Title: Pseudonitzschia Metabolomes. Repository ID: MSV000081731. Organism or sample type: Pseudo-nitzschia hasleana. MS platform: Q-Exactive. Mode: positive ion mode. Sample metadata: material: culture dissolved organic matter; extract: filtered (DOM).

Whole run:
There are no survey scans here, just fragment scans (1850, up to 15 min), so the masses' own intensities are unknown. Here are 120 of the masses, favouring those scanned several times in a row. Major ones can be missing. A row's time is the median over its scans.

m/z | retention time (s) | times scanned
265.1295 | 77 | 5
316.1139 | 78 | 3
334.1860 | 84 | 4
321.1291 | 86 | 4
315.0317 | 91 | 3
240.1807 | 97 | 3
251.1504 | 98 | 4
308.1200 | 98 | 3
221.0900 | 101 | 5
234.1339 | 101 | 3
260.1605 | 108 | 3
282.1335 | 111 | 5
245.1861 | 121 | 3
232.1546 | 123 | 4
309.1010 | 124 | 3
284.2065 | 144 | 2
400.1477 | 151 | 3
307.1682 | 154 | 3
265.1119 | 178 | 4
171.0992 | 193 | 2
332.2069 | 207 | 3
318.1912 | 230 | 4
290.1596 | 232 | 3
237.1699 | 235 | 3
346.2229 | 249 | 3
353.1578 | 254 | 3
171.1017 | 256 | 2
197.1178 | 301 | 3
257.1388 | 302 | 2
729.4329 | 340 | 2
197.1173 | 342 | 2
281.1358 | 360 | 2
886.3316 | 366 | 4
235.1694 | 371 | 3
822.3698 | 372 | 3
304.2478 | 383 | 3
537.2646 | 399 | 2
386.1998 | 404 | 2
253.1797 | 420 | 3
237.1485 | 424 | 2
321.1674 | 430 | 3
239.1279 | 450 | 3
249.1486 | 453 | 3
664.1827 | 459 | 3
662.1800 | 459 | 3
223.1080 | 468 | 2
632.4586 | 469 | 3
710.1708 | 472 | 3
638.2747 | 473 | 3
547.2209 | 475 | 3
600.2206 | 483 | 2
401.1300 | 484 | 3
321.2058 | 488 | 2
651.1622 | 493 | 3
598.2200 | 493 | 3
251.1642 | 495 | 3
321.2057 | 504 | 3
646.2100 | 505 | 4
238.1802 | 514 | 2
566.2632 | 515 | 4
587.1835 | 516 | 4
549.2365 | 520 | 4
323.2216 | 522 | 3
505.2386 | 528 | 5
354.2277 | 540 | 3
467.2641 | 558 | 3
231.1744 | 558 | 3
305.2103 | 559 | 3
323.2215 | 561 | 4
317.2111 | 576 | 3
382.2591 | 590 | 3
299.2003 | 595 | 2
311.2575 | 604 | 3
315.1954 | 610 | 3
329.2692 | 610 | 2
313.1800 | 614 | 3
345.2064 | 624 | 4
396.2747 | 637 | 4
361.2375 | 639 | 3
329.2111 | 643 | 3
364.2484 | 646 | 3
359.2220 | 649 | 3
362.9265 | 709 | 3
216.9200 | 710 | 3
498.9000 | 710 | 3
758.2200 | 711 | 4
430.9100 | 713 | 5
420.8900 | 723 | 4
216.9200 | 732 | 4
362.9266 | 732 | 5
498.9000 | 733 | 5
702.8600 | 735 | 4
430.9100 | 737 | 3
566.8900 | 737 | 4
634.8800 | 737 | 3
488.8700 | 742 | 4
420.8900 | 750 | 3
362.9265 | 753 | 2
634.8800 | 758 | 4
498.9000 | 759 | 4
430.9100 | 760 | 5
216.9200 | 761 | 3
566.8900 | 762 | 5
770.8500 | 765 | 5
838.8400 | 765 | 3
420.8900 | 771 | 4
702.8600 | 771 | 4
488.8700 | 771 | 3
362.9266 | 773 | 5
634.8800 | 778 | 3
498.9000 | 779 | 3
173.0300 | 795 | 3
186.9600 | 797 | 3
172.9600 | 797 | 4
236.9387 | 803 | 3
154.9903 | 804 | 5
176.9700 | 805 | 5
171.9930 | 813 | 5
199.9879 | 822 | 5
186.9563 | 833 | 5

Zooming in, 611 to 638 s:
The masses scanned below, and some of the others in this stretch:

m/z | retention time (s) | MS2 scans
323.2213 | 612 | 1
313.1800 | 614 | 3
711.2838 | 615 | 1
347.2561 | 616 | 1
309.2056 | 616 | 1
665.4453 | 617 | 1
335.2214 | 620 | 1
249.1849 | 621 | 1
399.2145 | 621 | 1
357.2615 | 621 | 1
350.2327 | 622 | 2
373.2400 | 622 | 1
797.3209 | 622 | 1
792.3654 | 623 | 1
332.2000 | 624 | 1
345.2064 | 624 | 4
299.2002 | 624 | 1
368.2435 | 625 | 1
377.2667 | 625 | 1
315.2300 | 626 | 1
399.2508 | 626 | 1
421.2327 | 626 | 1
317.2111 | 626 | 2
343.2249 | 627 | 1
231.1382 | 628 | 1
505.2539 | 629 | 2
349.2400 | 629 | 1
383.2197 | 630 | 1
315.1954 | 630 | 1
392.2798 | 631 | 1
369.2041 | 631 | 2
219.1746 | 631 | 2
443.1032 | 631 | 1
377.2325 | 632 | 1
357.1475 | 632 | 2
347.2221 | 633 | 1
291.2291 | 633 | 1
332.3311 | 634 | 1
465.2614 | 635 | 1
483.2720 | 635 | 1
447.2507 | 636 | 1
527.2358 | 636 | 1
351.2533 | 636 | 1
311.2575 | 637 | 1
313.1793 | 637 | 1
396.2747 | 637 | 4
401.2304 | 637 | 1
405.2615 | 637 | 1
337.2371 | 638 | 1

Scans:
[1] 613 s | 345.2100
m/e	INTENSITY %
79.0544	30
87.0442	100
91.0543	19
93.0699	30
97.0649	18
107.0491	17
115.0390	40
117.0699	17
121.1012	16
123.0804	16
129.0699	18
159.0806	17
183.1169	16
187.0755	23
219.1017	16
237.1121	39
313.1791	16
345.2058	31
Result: Low-mass fragments fit 129.0699 C10H9+, 123.0804 C8H11O+, 121.1012 C9H13+, 117.0699 C9H9+, 115.0390 C5H7O3+, 107.0491 C7H7O+, 97.0649 C6H9O+, 93.0699 C7H9+, 91.0543 C7H7+, 87.0442 C4H7O2+, 79.0544 C6H7+. Formula: undetermined. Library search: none.

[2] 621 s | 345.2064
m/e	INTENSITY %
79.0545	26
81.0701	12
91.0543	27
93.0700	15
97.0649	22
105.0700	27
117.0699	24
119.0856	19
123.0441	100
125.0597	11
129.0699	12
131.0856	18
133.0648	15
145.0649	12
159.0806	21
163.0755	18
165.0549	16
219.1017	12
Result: Ion formula C21H29O4+; adduct and structure open. Confidence 1.00.
Peak formulas, by exact mass:
- m/z 79.0545 C6H7+
- m/z 81.0701 C6H9+
- m/z 91.0543 C7H7+
- m/z 93.0700 C7H9+
- m/z 97.0649 C6H9O+
- m/z 105.0700 C8H9+
- m/z 117.0699 C9H9+
- m/z 119.0856 C9H11+
- m/z 123.0441 C7H7O2+
- m/z 125.0597 C7H9O2+
- m/z 129.0699 C10H9+
- m/z 131.0856 C10H11+
- m/z 133.0648 C9H9O+
- m/z 145.0649 C10H9O+
- m/z 159.0806 C11H11O+
- m/z 163.0755 C10H11O2+
- m/z 165.0549 C9H9O3+
- m/z 219.1017 C13H15O3+

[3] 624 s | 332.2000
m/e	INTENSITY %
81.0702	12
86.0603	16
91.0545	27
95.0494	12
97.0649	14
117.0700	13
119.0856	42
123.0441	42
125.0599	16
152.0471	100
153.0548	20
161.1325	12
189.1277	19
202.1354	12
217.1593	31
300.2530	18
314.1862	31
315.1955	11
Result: Low-mass fragments fit 161.1325 C12H17+, 125.0599 C7H9O2+, 123.0441 C7H7O2+, 119.0856 C9H11+, 117.0700 C9H9+, 97.0649 C6H9O+, 95.0494 C6H7O+, 91.0545 C7H7+, 86.0603 C4H8NO+, 81.0702 C6H9+. Formula candidates: C15H30N3O3S+, score 0.12. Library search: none.

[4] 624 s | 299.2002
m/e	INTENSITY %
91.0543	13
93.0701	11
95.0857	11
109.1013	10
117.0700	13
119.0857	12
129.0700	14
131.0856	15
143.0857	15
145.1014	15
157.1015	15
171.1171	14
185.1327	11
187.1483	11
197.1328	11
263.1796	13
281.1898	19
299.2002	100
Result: Ion formula C20H27O2+; adduct and structure open. Confidence 1.00.
Peak formulas, by exact mass:
- m/z 91.0543 C7H7+
- m/z 93.0701 C7H9+
- m/z 95.0857 C7H11+
- m/z 109.1013 C8H13+
- m/z 117.0700 C9H9+
- m/z 119.0857 C9H11+
- m/z 129.0700 C10H9+
- m/z 131.0856 C10H11+
- m/z 143.0857 C11H11+
- m/z 145.1014 C11H13+
- m/z 157.1015 C12H13+
- m/z 171.1171 C13H15+
- m/z 185.1327 C14H17+
- m/z 187.1483 C14H19+
- m/z 197.1328 C15H17+
- m/z 263.1796 C20H23+
- m/z 281.1898 C20H25O+
- m/z 299.2002 C20H27O2+ (precursor)

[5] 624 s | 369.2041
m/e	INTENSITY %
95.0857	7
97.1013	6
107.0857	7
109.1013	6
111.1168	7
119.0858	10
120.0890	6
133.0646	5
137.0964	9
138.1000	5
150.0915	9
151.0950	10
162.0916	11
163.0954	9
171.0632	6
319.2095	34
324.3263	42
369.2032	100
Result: Ion formula C21H30NaO4+; adduct and structure open. This scan alone may not settle the call.

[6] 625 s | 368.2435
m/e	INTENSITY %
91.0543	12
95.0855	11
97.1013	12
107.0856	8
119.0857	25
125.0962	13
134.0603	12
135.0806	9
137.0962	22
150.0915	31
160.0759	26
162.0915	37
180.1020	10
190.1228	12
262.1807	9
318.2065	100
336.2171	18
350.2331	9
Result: Ion formula C20H34NO5+; adduct and structure open. Confidence 0.99.
Peak formulas, by exact mass:
- m/z 91.0543 C7H7+
- m/z 95.0855 C7H11+
- m/z 97.1013 C7H13+
- m/z 107.0856 C8H11+
- m/z 119.0857 C9H11+
- m/z 125.0962 C8H13O+
- m/z 134.0603 C8H8NO+
- m/z 135.0806 C9H11O+
- m/z 137.0962 C9H13O+
- m/z 150.0915 C9H12NO+
- m/z 160.0759 C10H10NO+
- m/z 162.0915 C10H12NO+
- m/z 180.1020 C10H14NO2+
- m/z 190.1228 C12H16NO+
- m/z 262.1807 C16H24NO2+
- m/z 318.2065 C19H28NO3+
- m/z 336.2171 C19H30NO4+
- m/z 350.2331 C20H32NO4+

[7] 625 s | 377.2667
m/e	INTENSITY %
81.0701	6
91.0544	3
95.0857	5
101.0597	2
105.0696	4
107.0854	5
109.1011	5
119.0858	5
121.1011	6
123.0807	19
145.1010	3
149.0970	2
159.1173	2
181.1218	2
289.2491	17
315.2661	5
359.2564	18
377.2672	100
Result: C21H38NaO4+; most likely C21H38O4 as [M+Na]+. No structure assigned. Confidence 0.92.
Peak formulas, by exact mass:
- m/z 81.0701 C6H9+
- m/z 91.0544 C7H7+
- m/z 95.0857 C7H11+
- m/z 101.0597 C5H9O2+
- m/z 105.0696 C8H9+
- m/z 107.0854 C8H11+
- m/z 109.1011 C8H13+
- m/z 119.0858 C9H11+
- m/z 121.1011 C9H13+
- m/z 123.0807 C8H11O+
- m/z 145.1010 C11H13+
- m/z 149.0970 C10H13O+
- m/z 159.1173 C12H15+
- m/z 181.1218 C11H17O2+
- m/z 315.2661 C20H36NaO+
- m/z 359.2564 C21H36NaO3+
- m/z 377.2672 C21H38NaO4+ (precursor)

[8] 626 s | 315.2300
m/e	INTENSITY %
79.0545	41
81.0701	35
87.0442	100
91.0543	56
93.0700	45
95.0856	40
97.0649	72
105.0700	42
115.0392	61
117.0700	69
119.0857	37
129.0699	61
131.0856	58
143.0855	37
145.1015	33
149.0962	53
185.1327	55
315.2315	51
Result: Tentative composition C19H32NaO2+. Confidence 0.63.
Peak formulas, by exact mass:
- m/z 79.0545 C6H7+
- m/z 81.0701 C6H9+
- m/z 87.0442 C4H7O2+
- m/z 91.0543 C7H7+
- m/z 93.0700 C7H9+
- m/z 95.0856 C7H11+
- m/z 97.0649 C6H9O+
- m/z 105.0700 C8H9+
- m/z 117.0700 C9H9+
- m/z 119.0857 C9H11+
- m/z 129.0699 C10H9+
- m/z 131.0856 C10H11+
- m/z 143.0855 C11H11+
- m/z 145.1015 C11H13+
- m/z 149.0962 C10H13O+
- m/z 315.2315 C19H32NaO2+ (precursor)

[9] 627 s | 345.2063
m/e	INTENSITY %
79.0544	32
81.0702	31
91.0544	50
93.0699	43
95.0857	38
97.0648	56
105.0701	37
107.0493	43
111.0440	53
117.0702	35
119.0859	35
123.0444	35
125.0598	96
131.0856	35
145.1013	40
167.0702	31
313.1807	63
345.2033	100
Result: C21H29O4+; most likely C21H28O4 as [M+H]+. No structure assigned. Confidence 0.83.
Peak formulas, by exact mass:
- m/z 79.0544 C6H7+
- m/z 81.0702 C6H9+
- m/z 91.0544 C7H7+
- m/z 93.0699 C7H9+
- m/z 95.0857 C7H11+
- m/z 97.0648 C6H9O+
- m/z 105.0701 C8H9+
- m/z 107.0493 C7H7O+
- m/z 111.0440 C6H7O2+
- m/z 117.0702 C9H9+
- m/z 119.0859 C9H11+
- m/z 123.0444 C7H7O2+
- m/z 125.0598 C7H9O2+
- m/z 131.0856 C10H11+
- m/z 145.1013 C11H13+
- m/z 167.0702 C9H11O3+
- m/z 313.1807 C20H25O3+
- m/z 345.2033 C21H29O4+ (precursor)

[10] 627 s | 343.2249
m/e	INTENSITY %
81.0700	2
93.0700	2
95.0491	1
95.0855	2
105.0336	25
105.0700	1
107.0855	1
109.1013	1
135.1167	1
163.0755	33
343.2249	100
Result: Low-mass fragments fit 95.0855 C7H11+, 81.0700 C6H9+. Formula candidates: C20H32NaO3+, score 0.23. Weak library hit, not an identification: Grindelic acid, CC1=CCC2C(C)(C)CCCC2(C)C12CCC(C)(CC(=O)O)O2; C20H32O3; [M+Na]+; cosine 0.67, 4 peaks.

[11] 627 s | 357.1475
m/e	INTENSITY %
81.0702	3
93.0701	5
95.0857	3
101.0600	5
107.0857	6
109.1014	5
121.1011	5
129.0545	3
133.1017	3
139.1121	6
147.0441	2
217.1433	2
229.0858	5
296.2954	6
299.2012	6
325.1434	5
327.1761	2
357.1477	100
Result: Low-mass fragments fit 139.1121 C9H15O+, 133.1017 C10H13+, 129.0545 C6H9O3+, 121.1011 C9H13+, 109.1014 C8H13+, 107.0857 C8H11+, 101.0600 C5H9O2+, 95.0857 C7H11+, 93.0701 C7H9+, 81.0702 C6H9+. Formula: undetermined. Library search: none.

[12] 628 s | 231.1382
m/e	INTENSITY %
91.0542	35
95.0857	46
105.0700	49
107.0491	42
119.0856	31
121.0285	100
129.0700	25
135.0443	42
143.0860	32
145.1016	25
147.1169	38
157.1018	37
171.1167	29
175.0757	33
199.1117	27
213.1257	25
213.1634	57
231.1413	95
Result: Precursor loses CH4O to 199.1117, C4H8 to 175.0757, C2H4O2 to 171.1167. Low-mass fragments fit 171.1167 C13H15+, 157.1018 C12H13+, 147.1169 C11H15+, 145.1016 C11H13+, 143.0860 C11H11+, 129.0700 C10H9+, 119.0856 C9H11+, 107.0491 C7H7O+, 105.0700 C8H9+, 95.0857 C7H11+, 91.0542 C7H7+. Formula: undetermined. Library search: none.

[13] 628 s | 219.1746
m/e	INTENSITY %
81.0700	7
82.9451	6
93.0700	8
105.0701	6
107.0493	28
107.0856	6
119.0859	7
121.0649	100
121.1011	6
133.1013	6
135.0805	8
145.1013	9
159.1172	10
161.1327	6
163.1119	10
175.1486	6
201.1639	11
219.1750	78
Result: Ion formula C15H23O+; adduct and structure open. Confidence 1.00.
Peak formulas, by exact mass:
- m/z 81.0700 C6H9+
- m/z 93.0700 C7H9+
- m/z 105.0701 C8H9+
- m/z 107.0493 C7H7O+
- m/z 107.0856 C8H11+
- m/z 119.0859 C9H11+
- m/z 121.0649 C8H9O+
- m/z 121.1011 C9H13+
- m/z 133.1013 C10H13+
- m/z 135.0805 C9H11O+
- m/z 145.1013 C11H13+
- m/z 159.1172 C12H15+
- m/z 161.1327 C12H17+
- m/z 163.1119 C11H15O+
- m/z 175.1486 C13H19+
- m/z 201.1639 C15H21+
- m/z 219.1750 C15H23O+ (precursor)

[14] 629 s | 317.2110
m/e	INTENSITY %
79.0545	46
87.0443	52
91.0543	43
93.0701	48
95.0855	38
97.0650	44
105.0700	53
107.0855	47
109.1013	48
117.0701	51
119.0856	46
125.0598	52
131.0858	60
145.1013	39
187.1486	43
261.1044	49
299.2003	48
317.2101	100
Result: Ion formula C20H29O3+; adduct and structure open. Confidence 1.00.
Peak formulas, by exact mass:
- m/z 79.0545 C6H7+
- m/z 87.0443 C4H7O2+
- m/z 91.0543 C7H7+
- m/z 93.0701 C7H9+
- m/z 95.0855 C7H11+
- m/z 97.0650 C6H9O+
- m/z 105.0700 C8H9+
- m/z 107.0855 C8H11+
- m/z 109.1013 C8H13+
- m/z 117.0701 C9H9+
- m/z 119.0856 C9H11+
- m/z 125.0598 C7H9O2+
- m/z 131.0858 C10H11+
- m/z 145.1013 C11H13+
- m/z 187.1486 C14H19+
- m/z 299.2003 C20H27O2+
- m/z 317.2101 C20H29O3+ (precursor)

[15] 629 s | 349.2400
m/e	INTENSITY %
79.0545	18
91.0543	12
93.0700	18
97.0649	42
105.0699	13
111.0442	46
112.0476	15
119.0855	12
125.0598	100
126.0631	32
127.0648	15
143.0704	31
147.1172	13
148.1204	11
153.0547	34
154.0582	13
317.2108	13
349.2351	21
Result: Low-mass fragments fit 147.1172 C11H15+, 143.0704 C7H11O3+, 125.0598 C7H9O2+, 119.0855 C9H11+, 111.0442 C6H7O2+, 105.0699 C8H9+, 97.0649 C6H9O+, 93.0700 C7H9+, 91.0543 C7H7+, 79.0545 C6H7+. Formula: undetermined. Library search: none.

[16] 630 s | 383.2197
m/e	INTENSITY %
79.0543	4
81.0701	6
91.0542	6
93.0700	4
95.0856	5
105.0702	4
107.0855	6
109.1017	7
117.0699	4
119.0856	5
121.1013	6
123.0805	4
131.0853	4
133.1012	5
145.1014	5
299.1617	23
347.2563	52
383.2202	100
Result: Tentative composition C22H32NaO4+. Confidence 0.86.
Peak formulas, by exact mass:
- m/z 79.0543 C6H7+
- m/z 81.0701 C6H9+
- m/z 91.0542 C7H7+
- m/z 93.0700 C7H9+
- m/z 95.0856 C7H11+
- m/z 105.0702 C8H9+
- m/z 107.0855 C8H11+
- m/z 109.1017 C8H13+
- m/z 117.0699 C9H9+
- m/z 119.0856 C9H11+
- m/z 121.1013 C9H13+
- m/z 123.0805 C8H11O+
- m/z 131.0853 C10H11+
- m/z 133.1012 C10H13+
- m/z 145.1014 C11H13+
- m/z 299.1617 C17H24NaO3+
- m/z 383.2202 C22H32NaO4+ (precursor)

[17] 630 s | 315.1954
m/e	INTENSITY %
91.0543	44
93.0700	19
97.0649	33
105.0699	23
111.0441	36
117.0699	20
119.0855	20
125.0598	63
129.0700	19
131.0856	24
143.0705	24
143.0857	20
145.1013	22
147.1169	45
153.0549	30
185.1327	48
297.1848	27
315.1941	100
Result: Ion formula C20H27O3+; adduct and structure open. Confidence 1.00.
Peak formulas, by exact mass:
- m/z 91.0543 C7H7+
- m/z 93.0700 C7H9+
- m/z 97.0649 C6H9O+
- m/z 105.0699 C8H9+
- m/z 111.0441 C6H7O2+
- m/z 117.0699 C9H9+
- m/z 119.0855 C9H11+
- m/z 125.0598 C7H9O2+
- m/z 129.0700 C10H9+
- m/z 131.0856 C10H11+
- m/z 143.0705 C7H11O3+
- m/z 143.0857 C11H11+
- m/z 145.1013 C11H13+
- m/z 147.1169 C11H15+
- m/z 153.0549 C8H9O3+
- m/z 185.1327 C14H17+
- m/z 297.1848 C20H25O2+
- m/z 315.1941 C20H27O3+ (precursor)

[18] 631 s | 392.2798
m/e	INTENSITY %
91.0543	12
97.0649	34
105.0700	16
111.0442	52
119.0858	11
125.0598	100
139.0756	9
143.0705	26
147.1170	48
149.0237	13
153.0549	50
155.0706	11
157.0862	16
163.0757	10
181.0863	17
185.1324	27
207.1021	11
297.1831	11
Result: Tentative composition C23H38NO4+. Confidence 0.87.
Peak formulas, by exact mass:
- m/z 91.0543 C7H7+
- m/z 97.0649 C6H9O+
- m/z 105.0700 C8H9+
- m/z 111.0442 C6H7O2+
- m/z 119.0858 C9H11+
- m/z 125.0598 C7H9O2+
- m/z 139.0756 C8H11O2+
- m/z 143.0705 C7H11O3+
- m/z 147.1170 C11H15+
- m/z 149.0237 C8H5O3+
- m/z 153.0549 C8H9O3+
- m/z 155.0706 C8H11O3+
- m/z 157.0862 C8H13O3+
- m/z 163.0757 C10H11O2+
- m/z 181.0863 C10H13O3+
- m/z 185.1324 C14H17+
- m/z 207.1021 C12H15O3+

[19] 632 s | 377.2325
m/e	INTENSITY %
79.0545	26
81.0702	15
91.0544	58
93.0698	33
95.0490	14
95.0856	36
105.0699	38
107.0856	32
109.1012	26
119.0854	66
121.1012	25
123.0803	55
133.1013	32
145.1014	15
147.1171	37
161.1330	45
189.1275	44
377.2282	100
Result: C22H33O5+; most likely C22H32O5 as [M+H]+. No structure assigned. Confidence 0.81.
Peak formulas, by exact mass:
- m/z 79.0545 C6H7+
- m/z 81.0702 C6H9+
- m/z 91.0544 C7H7+
- m/z 93.0698 C7H9+
- m/z 95.0490 C6H7O+
- m/z 95.0856 C7H11+
- m/z 105.0699 C8H9+
- m/z 107.0856 C8H11+
- m/z 109.1012 C8H13+
- m/z 119.0854 C9H11+
- m/z 121.1012 C9H13+
- m/z 123.0803 C8H11O+
- m/z 133.1013 C10H13+
- m/z 145.1014 C11H13+
- m/z 147.1171 C11H15+
- m/z 161.1330 C12H17+
- m/z 189.1275 C13H17O+
- m/z 377.2282 C22H33O5+ (precursor)

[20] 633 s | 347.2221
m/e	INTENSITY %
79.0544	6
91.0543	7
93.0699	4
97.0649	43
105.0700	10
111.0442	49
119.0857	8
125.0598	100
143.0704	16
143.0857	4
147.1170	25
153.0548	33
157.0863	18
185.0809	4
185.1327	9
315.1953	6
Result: C21H31O4+; most likely C21H30O4 as [M+H]+. No structure assigned. Confidence 0.78.
Peak formulas, by exact mass:
- m/z 79.0544 C6H7+
- m/z 91.0543 C7H7+
- m/z 93.0699 C7H9+
- m/z 97.0649 C6H9O+
- m/z 105.0700 C8H9+
- m/z 111.0442 C6H7O2+
- m/z 119.0857 C9H11+
- m/z 125.0598 C7H9O2+
- m/z 143.0704 C7H11O3+
- m/z 143.0857 C11H11+
- m/z 147.1170 C11H15+
- m/z 153.0548 C8H9O3+
- m/z 157.0863 C8H13O3+
- m/z 185.0809 C9H13O4+
- m/z 185.1327 C14H17+
- m/z 315.1953 C20H27O3+

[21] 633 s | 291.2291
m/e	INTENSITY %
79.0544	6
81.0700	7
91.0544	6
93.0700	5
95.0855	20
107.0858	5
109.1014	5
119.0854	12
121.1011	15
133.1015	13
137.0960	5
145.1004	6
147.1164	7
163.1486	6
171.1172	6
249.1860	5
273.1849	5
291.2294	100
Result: Tentative composition C17H32NaO2+. Another ion of the same compound would help confirm this. Confidence 0.72.
Peak formulas, by exact mass:
- m/z 79.0544 C6H7+
- m/z 81.0700 C6H9+
- m/z 91.0544 C7H7+
- m/z 93.0700 C7H9+
- m/z 95.0855 C7H11+
- m/z 107.0858 C8H11+
- m/z 109.1014 C8H13+
- m/z 119.0854 C9H11+
- m/z 121.1011 C9H13+
- m/z 133.1015 C10H13+
- m/z 137.0960 C9H13O+
- m/z 147.1164 C11H15+
- m/z 163.1486 C12H19+
- m/z 291.2294 C17H32NaO2+ (precursor)

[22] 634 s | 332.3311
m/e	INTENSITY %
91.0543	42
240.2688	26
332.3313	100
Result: Tentatively Benzyl-dimethyl-tetradecylammonium, CCCCCCCCCCCCCC[N+](C)(C)Cc1ccccc1 or a related isomer (C23H42N, [M]+). Confidence 0.60. Likely class: Benzene and substituted derivatives.
Peak formulas, by exact mass:
- m/z 91.0543 C7H7+
- m/z 240.2688 C16H34N+
- m/z 332.3313 C23H42N+ (precursor)

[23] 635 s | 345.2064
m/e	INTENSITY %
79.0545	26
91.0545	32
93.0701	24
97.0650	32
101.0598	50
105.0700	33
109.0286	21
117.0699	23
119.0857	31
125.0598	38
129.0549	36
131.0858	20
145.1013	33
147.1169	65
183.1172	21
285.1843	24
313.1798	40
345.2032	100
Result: Ion formula C21H29O4+; adduct and structure open. Confidence 1.00.
Peak formulas, by exact mass:
- m/z 79.0545 C6H7+
- m/z 91.0545 C7H7+
- m/z 93.0701 C7H9+
- m/z 97.0650 C6H9O+
- m/z 101.0598 C5H9O2+
- m/z 105.0700 C8H9+
- m/z 109.0286 C6H5O2+
- m/z 117.0699 C9H9+
- m/z 119.0857 C9H11+
- m/z 125.0598 C7H9O2+
- m/z 129.0549 C6H9O3+
- m/z 131.0858 C10H11+
- m/z 145.1013 C11H13+
- m/z 147.1169 C11H15+
- m/z 183.1172 C14H15+
- m/z 285.1843 C19H25O2+
- m/z 313.1798 C20H25O3+
- m/z 345.2032 C21H29O4+ (precursor)

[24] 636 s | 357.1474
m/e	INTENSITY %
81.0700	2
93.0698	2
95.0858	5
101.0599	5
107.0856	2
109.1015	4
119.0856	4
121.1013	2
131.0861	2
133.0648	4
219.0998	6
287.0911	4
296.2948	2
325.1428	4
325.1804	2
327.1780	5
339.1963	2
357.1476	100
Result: Low-mass fragments fit 131.0861 C10H11+, 121.1013 C9H13+, 119.0856 C9H11+, 109.1015 C8H13+, 107.0856 C8H11+, 101.0599 C5H9O2+, 95.0858 C7H11+, 93.0698 C7H9+, 81.0700 C6H9+. Formula: undetermined. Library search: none.

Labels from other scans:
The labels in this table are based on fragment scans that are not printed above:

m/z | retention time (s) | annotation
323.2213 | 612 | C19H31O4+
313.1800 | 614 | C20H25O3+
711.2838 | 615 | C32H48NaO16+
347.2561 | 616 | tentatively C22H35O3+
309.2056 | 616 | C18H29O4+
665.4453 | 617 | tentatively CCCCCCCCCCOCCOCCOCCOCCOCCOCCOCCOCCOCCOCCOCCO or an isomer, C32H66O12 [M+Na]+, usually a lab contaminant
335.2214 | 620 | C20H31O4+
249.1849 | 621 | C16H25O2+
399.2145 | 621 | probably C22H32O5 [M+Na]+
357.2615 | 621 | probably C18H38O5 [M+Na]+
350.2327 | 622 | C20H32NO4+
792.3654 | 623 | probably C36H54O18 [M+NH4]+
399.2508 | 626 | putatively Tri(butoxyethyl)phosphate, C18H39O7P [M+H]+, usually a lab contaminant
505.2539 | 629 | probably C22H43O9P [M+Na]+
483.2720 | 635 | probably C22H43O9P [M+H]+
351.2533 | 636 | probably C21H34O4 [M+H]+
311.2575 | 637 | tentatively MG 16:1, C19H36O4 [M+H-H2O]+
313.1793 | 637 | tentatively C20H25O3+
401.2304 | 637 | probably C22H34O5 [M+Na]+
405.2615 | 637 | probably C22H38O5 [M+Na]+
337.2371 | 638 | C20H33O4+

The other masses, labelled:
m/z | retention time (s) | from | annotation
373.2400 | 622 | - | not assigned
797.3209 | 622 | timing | probably [M+Na]+ of the molecule that gives 792.3654 (C36H54O18)
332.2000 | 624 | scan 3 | not assigned
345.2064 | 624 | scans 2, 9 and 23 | probably C21H28O4 [M+H]+
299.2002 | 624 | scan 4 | C20H27O2+
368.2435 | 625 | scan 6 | C20H34NO5+
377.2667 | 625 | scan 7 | probably C21H38O4 [M+Na]+
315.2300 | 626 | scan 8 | tentatively C19H32NaO2+
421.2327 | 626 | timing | probably [M+Na]+ of the molecule that gives 399.2508 (putatively Tri(butoxyethyl)phosphate), usually a lab contaminant
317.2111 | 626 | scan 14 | C20H29O3+
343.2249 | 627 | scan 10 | not assigned
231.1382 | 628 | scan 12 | not assigned
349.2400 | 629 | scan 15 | not assigned
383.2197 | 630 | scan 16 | tentatively C22H32NaO4+
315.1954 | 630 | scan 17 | C20H27O3+
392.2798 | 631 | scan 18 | tentatively C23H38NO4+
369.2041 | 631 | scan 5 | probably C21H30NaO4+
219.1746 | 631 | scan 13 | C15H23O+
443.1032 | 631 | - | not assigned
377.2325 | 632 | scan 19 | probably C22H32O5 [M+H]+
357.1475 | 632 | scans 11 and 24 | not assigned
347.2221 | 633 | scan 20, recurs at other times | probably C21H30O4 [M+H]+ (perhaps background, or a peak's tail)
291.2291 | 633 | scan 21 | tentatively C17H32NaO2+
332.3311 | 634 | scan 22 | tentatively Benzyl-dimethyl-tetradecylammonium or an isomer, C23H42N [M]+, usually a lab contaminant
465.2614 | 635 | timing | probably [M+H-H2O]+ of the molecule that gives 483.2720 (C22H43O9P)
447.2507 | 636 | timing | probably [M+H-2H2O]+ of the molecule that gives 483.2720 (C22H43O9P)
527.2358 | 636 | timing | probably [M+2Na-H]+ of the molecule that gives 483.2720 (C22H43O9P)
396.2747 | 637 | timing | probably [M+NH4]+ of the molecule that gives 401.2304 (C22H34O5)

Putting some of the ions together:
- At 623 s, 2 masses probably come from one molecule, C36H54O18: 792.3654 [M+NH4]+ and 797.3209 [M+Na]+.
- At 626 s, 2 masses probably come from one molecule, putatively Tri(butoxyethyl)phosphate (C18H39O7P), usually a lab contaminant: 399.2508 [M+H]+ and 421.2327 [M+Na]+.
- At 635 s, 4 masses probably come from one molecule, C22H43O9P: 483.2720 [M+H]+, 465.2614 [M+H-H2O]+, 447.2507 [M+H-2H2O]+ and 527.2358 [M+2Na-H]+.
- At 637 s, 2 masses probably come from one molecule, C22H34O5: 401.2304 [M+Na]+ and 396.2747 [M+NH4]+.